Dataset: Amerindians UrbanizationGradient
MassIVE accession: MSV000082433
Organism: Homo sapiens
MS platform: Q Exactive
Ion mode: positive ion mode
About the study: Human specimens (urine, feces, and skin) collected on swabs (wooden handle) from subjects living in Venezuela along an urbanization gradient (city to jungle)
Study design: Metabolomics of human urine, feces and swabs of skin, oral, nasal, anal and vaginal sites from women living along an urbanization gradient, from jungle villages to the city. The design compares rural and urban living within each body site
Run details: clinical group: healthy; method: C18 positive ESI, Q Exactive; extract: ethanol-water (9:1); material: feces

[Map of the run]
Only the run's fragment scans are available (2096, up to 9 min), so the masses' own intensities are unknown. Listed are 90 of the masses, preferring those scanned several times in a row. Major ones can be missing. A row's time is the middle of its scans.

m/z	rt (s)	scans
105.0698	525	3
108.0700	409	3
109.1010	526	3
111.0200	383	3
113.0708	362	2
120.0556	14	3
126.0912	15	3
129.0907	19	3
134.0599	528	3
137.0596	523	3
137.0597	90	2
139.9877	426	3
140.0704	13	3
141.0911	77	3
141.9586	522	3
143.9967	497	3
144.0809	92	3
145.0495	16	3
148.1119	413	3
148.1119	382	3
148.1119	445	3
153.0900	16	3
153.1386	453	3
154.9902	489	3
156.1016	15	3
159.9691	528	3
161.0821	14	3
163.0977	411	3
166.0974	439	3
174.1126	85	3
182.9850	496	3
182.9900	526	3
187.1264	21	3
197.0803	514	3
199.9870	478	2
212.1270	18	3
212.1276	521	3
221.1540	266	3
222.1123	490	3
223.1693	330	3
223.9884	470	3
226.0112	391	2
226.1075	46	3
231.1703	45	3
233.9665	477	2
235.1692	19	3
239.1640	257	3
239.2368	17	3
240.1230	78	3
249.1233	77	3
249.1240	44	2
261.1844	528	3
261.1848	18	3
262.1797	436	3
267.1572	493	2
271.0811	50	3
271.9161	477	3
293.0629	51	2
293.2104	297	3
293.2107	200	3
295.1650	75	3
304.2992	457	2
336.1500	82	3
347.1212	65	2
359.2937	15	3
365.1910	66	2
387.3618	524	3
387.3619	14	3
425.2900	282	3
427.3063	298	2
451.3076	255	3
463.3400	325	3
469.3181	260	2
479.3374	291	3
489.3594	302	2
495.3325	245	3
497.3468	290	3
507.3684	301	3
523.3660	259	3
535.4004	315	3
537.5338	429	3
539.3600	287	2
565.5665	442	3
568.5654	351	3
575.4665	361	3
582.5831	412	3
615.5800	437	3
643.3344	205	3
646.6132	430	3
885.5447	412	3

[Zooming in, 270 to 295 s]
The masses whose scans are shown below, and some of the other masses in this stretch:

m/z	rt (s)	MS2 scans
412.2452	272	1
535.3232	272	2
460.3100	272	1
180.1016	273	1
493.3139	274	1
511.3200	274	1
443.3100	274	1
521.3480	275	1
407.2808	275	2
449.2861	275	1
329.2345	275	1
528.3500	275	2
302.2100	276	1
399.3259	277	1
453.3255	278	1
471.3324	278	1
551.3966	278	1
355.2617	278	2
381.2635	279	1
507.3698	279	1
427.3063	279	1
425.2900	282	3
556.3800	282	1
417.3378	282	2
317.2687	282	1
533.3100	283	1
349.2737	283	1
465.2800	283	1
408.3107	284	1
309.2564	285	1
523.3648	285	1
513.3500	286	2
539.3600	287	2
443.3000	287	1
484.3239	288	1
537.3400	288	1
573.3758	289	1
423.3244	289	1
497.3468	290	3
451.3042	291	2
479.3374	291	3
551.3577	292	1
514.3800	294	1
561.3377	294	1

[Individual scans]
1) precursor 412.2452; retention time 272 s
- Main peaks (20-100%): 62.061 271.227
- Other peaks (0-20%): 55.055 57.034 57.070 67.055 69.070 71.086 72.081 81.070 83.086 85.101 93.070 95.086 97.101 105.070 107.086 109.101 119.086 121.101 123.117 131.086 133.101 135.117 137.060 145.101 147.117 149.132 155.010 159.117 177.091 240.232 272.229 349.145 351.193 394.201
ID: [M+H]+ of LPE 13:0, C18H38NO7P (rule-based lipid annotation).
Peak formulas, by exact mass: 57.070 C4H9+; 62.061 C2H8NO+; 71.086 C5H11+; 81.070 C6H9+; 83.086 C6H11+; 95.086 C7H11+; 97.101 C7H13+; 109.101 C8H13+; 123.117 C9H15+; 155.010 C3H8O5P+; 240.232 C15H30NO+; 271.227 C16H31O3+; 351.193 C16H32O6P+ (C2H7NO lost)

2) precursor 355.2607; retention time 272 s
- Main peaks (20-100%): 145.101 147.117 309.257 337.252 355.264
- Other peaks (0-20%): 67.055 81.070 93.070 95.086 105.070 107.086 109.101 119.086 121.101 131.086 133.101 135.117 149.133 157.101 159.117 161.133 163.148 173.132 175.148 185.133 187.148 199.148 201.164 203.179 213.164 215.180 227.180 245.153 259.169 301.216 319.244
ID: Ion formula C24H35O2+; adduct and structure open. (p = 1.00).
Peak formulas, by exact mass: 67.055 C5H7+; 81.070 C6H9+; 93.070 C7H9+; 95.086 C7H11+; 105.070 C8H9+; 107.086 C8H11+; 109.101 C8H13+; 119.086 C9H11+; 131.086 C10H11+; 133.101 C10H13+; 135.117 C10H15+; 145.101 C11H13+; 147.117 C11H15+; 149.133 C11H17+; 157.101 C12H13+; 159.117 C12H15+; 161.133 C12H17+; 163.148 C12H19+; 173.132 C13H17+; 175.148 C13H19+; 185.133 C14H17+; 187.148 C14H19+; 199.148 C15H19+; 201.164 C15H21+; 203.179 C15H23+; 213.164 C16H21+; 215.180 C16H23+; 227.180 C17H23+; 245.153 C16H21O2+; 259.169 C17H23O2+ (C7H12 lost); 301.216 C20H29O2+ (C4H6 lost); 309.257 C23H33+ (CH2O2 lost); 319.244 C24H31+ (2 H2O lost); 337.252 C24H33O+ (H2O lost); 355.264 C24H35O2+ (precursor)

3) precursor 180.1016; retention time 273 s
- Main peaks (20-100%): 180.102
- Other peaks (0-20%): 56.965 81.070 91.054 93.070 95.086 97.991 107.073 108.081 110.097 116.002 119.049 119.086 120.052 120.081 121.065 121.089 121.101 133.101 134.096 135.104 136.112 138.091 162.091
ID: Ion formula C10H14NO2+; adduct and structure open. (p = 0.99).
Peak formulas, by exact mass: 81.070 C6H9+ (C4H5NO2 lost); 91.054 C7H7+ (C3H7NO2 lost); 93.070 C7H9+ (C3H5NO2 lost); 110.097 C7H12N+ (C3H2O2 lost); 119.086 C9H11+ (CH3NO2 lost); 120.081 C8H10N+ (C2H4O2 lost); 121.065 C8H9O+ (C2H5NO lost); 134.096 C9H12N+ (CH2O2 lost); 136.112 C9H14N+ (CO2 lost); 138.091 C8H12NO+ (C2H2O lost); 162.091 C10H12NO+ (H2O lost); 180.102 C10H14NO2+ (precursor)

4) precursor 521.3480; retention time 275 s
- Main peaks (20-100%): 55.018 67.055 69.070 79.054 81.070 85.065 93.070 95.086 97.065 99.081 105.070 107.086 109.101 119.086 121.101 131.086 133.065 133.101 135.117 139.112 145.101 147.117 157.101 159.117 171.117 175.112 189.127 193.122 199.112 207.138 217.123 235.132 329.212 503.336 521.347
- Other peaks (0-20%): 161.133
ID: Ion formula C30H49O7+; adduct and structure open. Another ion of the same compound would help confirm this. (p = 0.92).
Peak formulas, by exact mass: 55.018 C3H3O+; 67.055 C5H7+; 69.070 C5H9+; 79.054 C6H7+; 81.070 C6H9+; 85.065 C5H9O+; 93.070 C7H9+; 95.086 C7H11+; 97.065 C6H9O+; 99.081 C6H11O+; 105.070 C8H9+; 107.086 C8H11+; 109.101 C8H13+; 119.086 C9H11+; 131.086 C10H11+; 133.065 C9H9O+; 133.101 C10H13+; 135.117 C10H15+; 139.112 C9H15O+; 145.101 C11H13+; 147.117 C11H15+; 157.101 C12H13+; 159.117 C12H15+; 161.133 C12H17+; 171.117 C13H15+; 175.112 C12H15O+; 189.127 C13H17O+; 193.122 C12H17O2+; 199.112 C14H15O+; 207.138 C13H19O2+; 217.123 C14H17O2+; 235.132 C14H19O3+; 329.212 C21H29O3+; 503.336 C30H47O6+ (H2O lost); 521.347 C30H49O7+ (precursor)

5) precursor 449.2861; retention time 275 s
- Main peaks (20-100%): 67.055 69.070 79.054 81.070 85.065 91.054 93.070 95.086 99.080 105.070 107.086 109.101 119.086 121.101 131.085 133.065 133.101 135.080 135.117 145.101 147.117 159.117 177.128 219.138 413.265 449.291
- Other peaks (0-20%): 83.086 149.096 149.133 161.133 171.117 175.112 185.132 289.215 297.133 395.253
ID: Ion formula C26H41O6+; adduct and structure open. (p = 1.00).
Peak formulas, by exact mass: 67.055 C5H7+; 69.070 C5H9+; 79.054 C6H7+; 81.070 C6H9+; 83.086 C6H11+; 85.065 C5H9O+; 91.054 C7H7+; 93.070 C7H9+; 95.086 C7H11+; 99.080 C6H11O+; 105.070 C8H9+; 107.086 C8H11+; 109.101 C8H13+; 119.086 C9H11+; 131.085 C10H11+; 133.065 C9H9O+; 133.101 C10H13+; 135.080 C9H11O+; 135.117 C10H15+; 145.101 C11H13+; 147.117 C11H15+; 149.096 C10H13O+; 149.133 C11H17+; 159.117 C12H15+; 161.133 C12H17+; 171.117 C13H15+; 175.112 C12H15O+; 177.128 C12H17O+; 185.132 C14H17+; 219.138 C14H19O2+; 289.215 C19H29O2+; 297.133 C15H21O6+; 449.291 C26H41O6+ (precursor)

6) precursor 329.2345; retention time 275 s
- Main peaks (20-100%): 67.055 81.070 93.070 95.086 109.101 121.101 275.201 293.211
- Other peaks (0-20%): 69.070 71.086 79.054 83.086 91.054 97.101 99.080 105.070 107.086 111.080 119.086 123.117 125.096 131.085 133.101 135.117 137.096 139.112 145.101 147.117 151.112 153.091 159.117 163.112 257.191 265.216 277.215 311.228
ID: Ion C18H33O5+, likely [M+H]+ of C18H32O5; structure open. (p = 0.71).
Peak formulas, by exact mass: 67.055 C5H7+; 69.070 C5H9+; 71.086 C5H11+; 79.054 C6H7+; 81.070 C6H9+; 83.086 C6H11+; 91.054 C7H7+; 93.070 C7H9+; 95.086 C7H11+; 97.101 C7H13+; 99.080 C6H11O+; 105.070 C8H9+; 107.086 C8H11+; 109.101 C8H13+; 111.080 C7H11O+; 119.086 C9H11+; 123.117 C9H15+; 125.096 C8H13O+; 131.085 C10H11+; 133.101 C10H13+; 135.117 C10H15+; 137.096 C9H13O+; 139.112 C9H15O+; 145.101 C11H13+; 147.117 C11H15+; 151.112 C10H15O+; 153.091 C9H13O2+; 159.117 C12H15+; 163.112 C11H15O+; 257.191 C18H25O+; 265.216 C17H29O2+ (CH2O2 + H2O lost); 275.201 C18H27O2+ (3 H2O lost); 293.211 C18H29O3+ (2 H2O lost)

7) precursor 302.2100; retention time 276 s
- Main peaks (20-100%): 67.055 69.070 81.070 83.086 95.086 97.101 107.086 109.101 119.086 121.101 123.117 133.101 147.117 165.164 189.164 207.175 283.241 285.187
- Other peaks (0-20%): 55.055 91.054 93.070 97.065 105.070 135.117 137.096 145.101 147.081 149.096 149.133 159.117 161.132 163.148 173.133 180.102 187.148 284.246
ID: Candidate ion formulas, none certain: C19H28NO2+ 0.79. Under C19H28NO2+: fragments: 207.175 C14H23O+, 189.164 C14H21+, 187.148 C14H19+, 180.102 C10H14NO2+, 173.133 C13H17+, 165.164 C12H21+, 163.148 C12H19+, 161.132 C12H17+, 159.117 C12H15+, 149.133 C11H17+, 149.096 C10H13O+, 147.117 C11H15+, 147.081 C10H11O+, 145.101 C11H13+, 137.096 C9H13O+, 135.117 C10H15+, 133.101 C10H13+, 123.117 C9H15+, 119.086 C9H11+, 109.101 C8H13+, 107.086 C8H11+, 105.070 C8H9+, 97.101 C7H13+, 97.065 C6H9O+, 95.086 C7H11+, 93.070 C7H9+, 91.054 C7H7+, 83.086 C6H11+, 81.070 C6H9+, 69.070 C5H9+, 67.055 C5H7+, 55.055 C4H7+. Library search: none.

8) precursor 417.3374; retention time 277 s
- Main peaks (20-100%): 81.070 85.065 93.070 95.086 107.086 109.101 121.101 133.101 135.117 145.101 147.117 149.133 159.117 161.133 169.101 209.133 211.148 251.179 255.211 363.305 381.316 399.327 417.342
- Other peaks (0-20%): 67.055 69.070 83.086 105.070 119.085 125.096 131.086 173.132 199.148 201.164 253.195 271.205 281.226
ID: Ion formula C27H45O3+; adduct and structure open. (p = 1.00).
Peak formulas, by exact mass: 67.055 C5H7+; 69.070 C5H9+; 81.070 C6H9+; 83.086 C6H11+; 85.065 C5H9O+; 93.070 C7H9+; 95.086 C7H11+; 105.070 C8H9+; 107.086 C8H11+; 109.101 C8H13+; 119.085 C9H11+; 125.096 C8H13O+; 131.086 C10H11+; 133.101 C10H13+; 135.117 C10H15+; 145.101 C11H13+; 147.117 C11H15+; 149.133 C11H17+; 159.117 C12H15+; 161.133 C12H17+; 169.101 C13H13+; 173.132 C13H17+; 199.148 C15H19+; 201.164 C15H21+; 209.133 C16H17+; 211.148 C16H19+; 255.211 C19H27+; 271.205 C19H27O+; 363.305 C27H39+ (3 H2O lost); 381.316 C27H41O+ (2 H2O lost); 399.327 C27H43O2+ (H2O lost)

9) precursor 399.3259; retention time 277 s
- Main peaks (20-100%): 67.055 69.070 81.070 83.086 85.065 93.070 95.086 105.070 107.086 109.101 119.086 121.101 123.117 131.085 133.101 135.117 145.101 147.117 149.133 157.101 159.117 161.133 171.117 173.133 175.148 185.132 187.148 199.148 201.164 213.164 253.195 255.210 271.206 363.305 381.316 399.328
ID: Ion formula C27H43O2+; adduct and structure open. (p = 1.00).
Peak formulas, by exact mass: 67.055 C5H7+; 69.070 C5H9+; 81.070 C6H9+; 83.086 C6H11+; 85.065 C5H9O+; 93.070 C7H9+; 95.086 C7H11+; 105.070 C8H9+; 107.086 C8H11+; 109.101 C8H13+; 119.086 C9H11+; 123.117 C9H15+; 131.085 C10H11+; 133.101 C10H13+; 135.117 C10H15+; 145.101 C11H13+; 147.117 C11H15+; 149.133 C11H17+; 157.101 C12H13+; 159.117 C12H15+; 161.133 C12H17+; 171.117 C13H15+; 173.133 C13H17+; 175.148 C13H19+; 185.132 C14H17+; 187.148 C14H19+; 199.148 C15H19+; 201.164 C15H21+; 213.164 C16H21+; 253.195 C19H25+; 255.210 C19H27+; 271.206 C19H27O+; 363.305 C27H39+ (2 H2O lost); 381.316 C27H41O+ (H2O lost); 399.328 C27H43O2+ (precursor)

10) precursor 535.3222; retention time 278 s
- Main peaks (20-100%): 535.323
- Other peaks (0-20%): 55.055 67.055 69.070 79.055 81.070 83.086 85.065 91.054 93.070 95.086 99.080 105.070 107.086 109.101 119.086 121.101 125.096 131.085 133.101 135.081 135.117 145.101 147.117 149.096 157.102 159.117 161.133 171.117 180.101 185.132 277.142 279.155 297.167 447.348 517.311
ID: Ion formula probably C28H48NaO8+. Another ion of the same compound would help confirm this. (p = 0.53).
Peak formulas, by exact mass: 55.055 C4H7+; 67.055 C5H7+; 69.070 C5H9+; 79.055 C6H7+; 81.070 C6H9+; 83.086 C6H11+; 85.065 C5H9O+; 91.054 C7H7+; 93.070 C7H9+; 95.086 C7H11+; 99.080 C6H11O+; 105.070 C8H9+; 107.086 C8H11+; 109.101 C8H13+; 119.086 C9H11+; 125.096 C8H13O+; 131.085 C10H11+; 133.101 C10H13+; 135.081 C9H11O+; 135.117 C10H15+; 145.101 C11H13+; 147.117 C11H15+; 149.096 C10H13O+; 157.102 C12H13+; 159.117 C12H15+; 161.133 C12H17+; 171.117 C13H15+; 185.132 C14H17+; 279.155 C14H24NaO4+; 297.167 C14H26NaO5+; 517.311 C28H46NaO7+ (H2O lost); 535.323 C28H48NaO8+ (precursor)

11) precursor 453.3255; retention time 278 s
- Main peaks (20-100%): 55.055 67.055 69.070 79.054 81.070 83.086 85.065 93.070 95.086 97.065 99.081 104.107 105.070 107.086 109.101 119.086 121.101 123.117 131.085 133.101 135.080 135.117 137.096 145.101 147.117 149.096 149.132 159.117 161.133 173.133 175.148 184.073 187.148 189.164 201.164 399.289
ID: Small ions: 173.133 C13H17+, 161.133 C12H17+, 159.117 C12H15+, 149.132 C11H17+, 147.117 C11H15+, 145.101 C11H13+, 135.117 C10H15+, 133.101 C10H13+, 131.085 C10H11+, 123.117 C9H15+, 119.086 C9H11+, 109.101 C8H13+, 107.086 C8H11+, 105.070 C8H9+, 104.107 C5H14NO+, 95.086 C7H11+, 93.070 C7H9+, 83.086 C6H11+, 81.070 C6H9+, 79.054 C6H7+, 69.070 C5H9+, 67.055 C5H7+, 55.055 C4H7+. Often a marker: 104.107 (choline); isomers are possible. Candidate ion formulas, none certain: C24H45N4O2S+ 0.08. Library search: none.

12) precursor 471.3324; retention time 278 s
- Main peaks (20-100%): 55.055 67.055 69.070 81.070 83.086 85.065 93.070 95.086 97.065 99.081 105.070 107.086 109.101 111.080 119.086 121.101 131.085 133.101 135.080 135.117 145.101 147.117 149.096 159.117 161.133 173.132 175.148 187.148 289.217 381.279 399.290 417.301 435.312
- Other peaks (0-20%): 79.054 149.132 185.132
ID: Mass differences fit 2 H2O to 435.312, 3 H2O to 417.301. Small ions: 173.132 C13H17+, 161.133 C12H17+, 159.117 C12H15+, 149.132 C11H17+, 147.117 C11H15+, 145.101 C11H13+, 135.117 C10H15+, 133.101 C10H13+, 131.085 C10H11+, 119.086 C9H11+, 109.101 C8H13+, 107.086 C8H11+, 105.070 C8H9+, 95.086 C7H11+, 93.070 C7H9+, 83.086 C6H11+, 81.070 C6H9+, 79.054 C6H7+, 69.070 C5H9+, 67.055 C5H7+, 55.055 C4H7+. Candidate ion formulas, none certain: C26H47O7+ 0.40. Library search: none.

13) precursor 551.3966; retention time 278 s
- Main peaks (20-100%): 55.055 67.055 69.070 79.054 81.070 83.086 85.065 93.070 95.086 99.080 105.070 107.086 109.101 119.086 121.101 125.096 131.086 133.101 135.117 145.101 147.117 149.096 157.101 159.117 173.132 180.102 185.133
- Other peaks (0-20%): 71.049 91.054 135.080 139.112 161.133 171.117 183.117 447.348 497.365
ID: Mass differences fit 3 H2O to 497.365. Small ions: 173.132 C13H17+, 171.117 C13H15+, 161.133 C12H17+, 159.117 C12H15+, 157.101 C12H13+, 147.117 C11H15+, 145.101 C11H13+, 135.117 C10H15+, 133.101 C10H13+, 131.086 C10H11+, 119.086 C9H11+, 109.101 C8H13+, 107.086 C8H11+, 105.070 C8H9+, 95.086 C7H11+, 93.070 C7H9+, 91.054 C7H7+, 83.086 C6H11+, 81.070 C6H9+, 79.054 C6H7+, 69.070 C5H9+, 67.055 C5H7+, 55.055 C4H7+. Often a marker: 91.054 (benzyl or tropylium); isomers are possible. Candidate ion formulas, none certain: C32H55O7+ 0.20. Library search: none.

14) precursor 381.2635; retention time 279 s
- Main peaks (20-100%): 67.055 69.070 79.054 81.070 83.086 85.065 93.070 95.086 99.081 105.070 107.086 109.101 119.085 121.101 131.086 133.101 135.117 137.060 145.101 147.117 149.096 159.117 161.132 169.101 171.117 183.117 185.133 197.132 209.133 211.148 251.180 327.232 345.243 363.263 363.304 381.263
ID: Ion C22H37O5+, likely [M+H]+ of C22H36O5; structure open. (p = 0.78).
Peak formulas, by exact mass: 67.055 C5H7+; 69.070 C5H9+; 79.054 C6H7+; 81.070 C6H9+; 83.086 C6H11+; 85.065 C5H9O+; 93.070 C7H9+; 95.086 C7H11+; 99.081 C6H11O+; 105.070 C8H9+; 107.086 C8H11+; 109.101 C8H13+; 119.085 C9H11+; 131.086 C10H11+; 133.101 C10H13+; 135.117 C10H15+; 137.060 C8H9O2+; 145.101 C11H13+; 147.117 C11H15+; 149.096 C10H13O+; 159.117 C12H15+; 161.132 C12H17+; 169.101 C13H13+; 171.117 C13H15+; 183.117 C14H15+; 185.133 C14H17+; 197.132 C15H17+; 209.133 C16H17+; 251.180 C19H23+; 327.232 C22H31O2+ (3 H2O lost); 345.243 C22H33O3+ (2 H2O lost); 381.263 C22H37O5+ (precursor)

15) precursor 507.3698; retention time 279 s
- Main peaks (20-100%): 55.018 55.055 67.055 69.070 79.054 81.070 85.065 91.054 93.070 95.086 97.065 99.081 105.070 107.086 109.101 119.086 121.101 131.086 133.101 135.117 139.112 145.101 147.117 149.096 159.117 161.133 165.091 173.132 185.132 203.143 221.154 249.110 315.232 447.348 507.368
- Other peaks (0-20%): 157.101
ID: Ion formula C30H51O6+; adduct and structure open. (p = 1.00).
Peak formulas, by exact mass: 55.018 C3H3O+; 55.055 C4H7+; 67.055 C5H7+; 69.070 C5H9+; 79.054 C6H7+; 81.070 C6H9+; 85.065 C5H9O+; 91.054 C7H7+; 93.070 C7H9+; 95.086 C7H11+; 97.065 C6H9O+; 99.081 C6H11O+; 105.070 C8H9+; 107.086 C8H11+; 109.101 C8H13+; 119.086 C9H11+; 131.086 C10H11+; 133.101 C10H13+; 135.117 C10H15+; 139.112 C9H15O+; 145.101 C11H13+; 147.117 C11H15+; 149.096 C10H13O+; 157.101 C12H13+; 159.117 C12H15+; 161.133 C12H17+; 165.091 C10H13O2+; 173.132 C13H17+; 185.132 C14H17+; 203.143 C14H19O+; 221.154 C14H21O2+; 315.232 C21H31O2+; 447.348 C28H47O4+ (C2H4O2 lost); 507.368 C30H51O6+ (precursor)

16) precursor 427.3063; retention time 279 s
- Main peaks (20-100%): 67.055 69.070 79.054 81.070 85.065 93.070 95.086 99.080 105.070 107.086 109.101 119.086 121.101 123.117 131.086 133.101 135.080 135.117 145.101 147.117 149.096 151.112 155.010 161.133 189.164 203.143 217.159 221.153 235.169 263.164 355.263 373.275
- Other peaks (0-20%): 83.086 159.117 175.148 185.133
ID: Ion C24H43O6+, likely [M+H]+ of C24H42O6; structure open. (p = 0.76).
Peak formulas, by exact mass: 67.055 C5H7+; 69.070 C5H9+; 79.054 C6H7+; 81.070 C6H9+; 83.086 C6H11+; 85.065 C5H9O+; 93.070 C7H9+; 95.086 C7H11+; 99.080 C6H11O+; 105.070 C8H9+; 107.086 C8H11+; 109.101 C8H13+; 119.086 C9H11+; 123.117 C9H15+; 131.086 C10H11+; 133.101 C10H13+; 135.080 C9H11O+; 135.117 C10H15+; 145.101 C11H13+; 147.117 C11H15+; 149.096 C10H13O+; 151.112 C10H15O+; 159.117 C12H15+; 161.133 C12H17+; 175.148 C13H19+; 185.133 C14H17+; 189.164 C14H21+; 203.143 C14H19O+; 217.159 C15H21O+; 221.153 C14H21O2+; 235.169 C15H23O2+; 355.263 C24H35O2+; 373.275 C24H37O3+ (3 H2O lost)

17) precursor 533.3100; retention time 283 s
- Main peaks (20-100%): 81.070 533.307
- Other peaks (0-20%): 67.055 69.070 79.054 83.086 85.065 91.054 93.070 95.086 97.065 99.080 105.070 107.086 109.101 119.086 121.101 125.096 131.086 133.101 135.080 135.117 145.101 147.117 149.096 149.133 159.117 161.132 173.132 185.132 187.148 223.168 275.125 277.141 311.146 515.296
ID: Ion C28H46NaO8+, likely [M+Na]+ of C28H46O8; structure open. Another ion of the same compound would help confirm this. (p = 0.75).
Peak formulas, by exact mass: 67.055 C5H7+; 69.070 C5H9+; 79.054 C6H7+; 81.070 C6H9+; 83.086 C6H11+; 85.065 C5H9O+; 91.054 C7H7+; 93.070 C7H9+; 95.086 C7H11+; 97.065 C6H9O+; 99.080 C6H11O+; 105.070 C8H9+; 107.086 C8H11+; 109.101 C8H13+; 119.086 C9H11+; 125.096 C8H13O+; 131.086 C10H11+; 133.101 C10H13+; 135.080 C9H11O+; 135.117 C10H15+; 145.101 C11H13+; 147.117 C11H15+; 149.096 C10H13O+; 149.133 C11H17+; 159.117 C12H15+; 161.132 C12H17+; 173.132 C13H17+; 185.132 C14H17+; 187.148 C14H19+; 275.125 C14H20NaO4+; 277.141 C14H22NaO4+; 311.146 C14H24NaO6+; 515.296 C28H44NaO7+ (H2O lost); 533.307 C28H46NaO8+ (precursor)

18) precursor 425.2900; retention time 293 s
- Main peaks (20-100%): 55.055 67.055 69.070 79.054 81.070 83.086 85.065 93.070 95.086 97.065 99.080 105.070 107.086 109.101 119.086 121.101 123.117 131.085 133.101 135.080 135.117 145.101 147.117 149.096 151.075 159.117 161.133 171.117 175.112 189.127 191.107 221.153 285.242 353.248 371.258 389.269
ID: Ion C24H41O6+, likely [M+H]+ of C24H40O6; structure open. (p = 0.76).
Peak formulas, by exact mass: 55.055 C4H7+; 67.055 C5H7+; 69.070 C5H9+; 79.054 C6H7+; 81.070 C6H9+; 83.086 C6H11+; 85.065 C5H9O+; 93.070 C7H9+; 95.086 C7H11+; 97.065 C6H9O+; 99.080 C6H11O+; 105.070 C8H9+; 107.086 C8H11+; 109.101 C8H13+; 119.086 C9H11+; 123.117 C9H15+; 131.085 C10H11+; 133.101 C10H13+; 135.080 C9H11O+; 135.117 C10H15+; 145.101 C11H13+; 147.117 C11H15+; 149.096 C10H13O+; 151.075 C9H11O2+; 159.117 C12H15+; 161.133 C12H17+; 171.117 C13H15+; 175.112 C12H15O+; 189.127 C13H17O+; 191.107 C12H15O2+; 221.153 C14H21O2+; 285.242 C17H33O3+; 353.248 C24H33O2+; 371.258 C24H35O3+ (3 H2O lost); 389.269 C24H37O4+ (2 H2O lost)
Structure candidates for C24H40O6 [M+H]+, most likely first: muqubilone, CC(=O)CCCC(C)(C)C(=O)CCC(C)=CCCC1(C)CCC(C(C)C(=O)O)OO1, p=23%; CCC1C(CCCCCCC2(C)CC(C)(CC(=O)O)OO2)C2C(O)C(O)C=C(C)C12, p=4%; other, p=73%

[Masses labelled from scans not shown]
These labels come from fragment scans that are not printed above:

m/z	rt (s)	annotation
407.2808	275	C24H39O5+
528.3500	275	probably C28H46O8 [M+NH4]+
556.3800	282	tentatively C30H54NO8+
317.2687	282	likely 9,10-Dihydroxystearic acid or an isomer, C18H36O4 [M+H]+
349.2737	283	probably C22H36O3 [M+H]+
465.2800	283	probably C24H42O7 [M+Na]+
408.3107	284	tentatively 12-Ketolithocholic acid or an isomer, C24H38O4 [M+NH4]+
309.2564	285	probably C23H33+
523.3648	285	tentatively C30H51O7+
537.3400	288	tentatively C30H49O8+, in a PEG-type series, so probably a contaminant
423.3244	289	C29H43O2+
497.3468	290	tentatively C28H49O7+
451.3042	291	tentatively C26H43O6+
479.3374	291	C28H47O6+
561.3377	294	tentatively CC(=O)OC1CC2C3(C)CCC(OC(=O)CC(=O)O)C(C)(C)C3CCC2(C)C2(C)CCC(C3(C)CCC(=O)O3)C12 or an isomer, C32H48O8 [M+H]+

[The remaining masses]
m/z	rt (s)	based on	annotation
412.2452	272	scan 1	LPE 13:0, C18H38NO7P [M+H]+
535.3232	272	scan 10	tentatively C28H48NaO8+
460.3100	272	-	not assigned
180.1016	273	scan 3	C10H14NO2+
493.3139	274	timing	probably [M+H-H2O]+ of the molecule that gives 528.3500 (C28H46O8)
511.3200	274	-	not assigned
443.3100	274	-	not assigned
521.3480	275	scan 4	probably C30H49O7+
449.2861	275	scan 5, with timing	C26H41O6+, though it may just be [M+Na]+ of the molecule that gives 427.3063 (C24H42O6)
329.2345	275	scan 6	probably C18H32O5 [M+H]+
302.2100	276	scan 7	not assigned
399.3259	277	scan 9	C27H43O2+
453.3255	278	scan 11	not assigned
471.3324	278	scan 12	not assigned
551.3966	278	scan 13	not assigned
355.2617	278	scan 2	C24H35O2+
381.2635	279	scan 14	probably C22H36O5 [M+H]+, in a PEG-type series, so probably a contaminant
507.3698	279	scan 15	C30H51O6+
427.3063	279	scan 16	probably C24H42O6 [M+H]+
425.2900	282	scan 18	probably C24H40O6 [M+H]+, in a PEG-type series, so probably a contaminant
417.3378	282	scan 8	C27H45O3+
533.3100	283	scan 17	probably C28H46O8 [M+Na]+
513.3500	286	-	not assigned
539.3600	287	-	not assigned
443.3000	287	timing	probably [M+H]+ of the molecule that gives 465.2800 (C24H42O7)
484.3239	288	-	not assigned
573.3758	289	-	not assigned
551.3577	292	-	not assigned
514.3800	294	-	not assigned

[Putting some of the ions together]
- At 275 s, 2 masses probably come from one molecule, C28H46O8: 528.3500 [M+NH4]+ and 493.3139 [M+H-H2O]+.
- At 283 s, 2 masses probably come from one molecule, C24H42O7: 465.2800 [M+Na]+ and 443.3000 [M+H]+.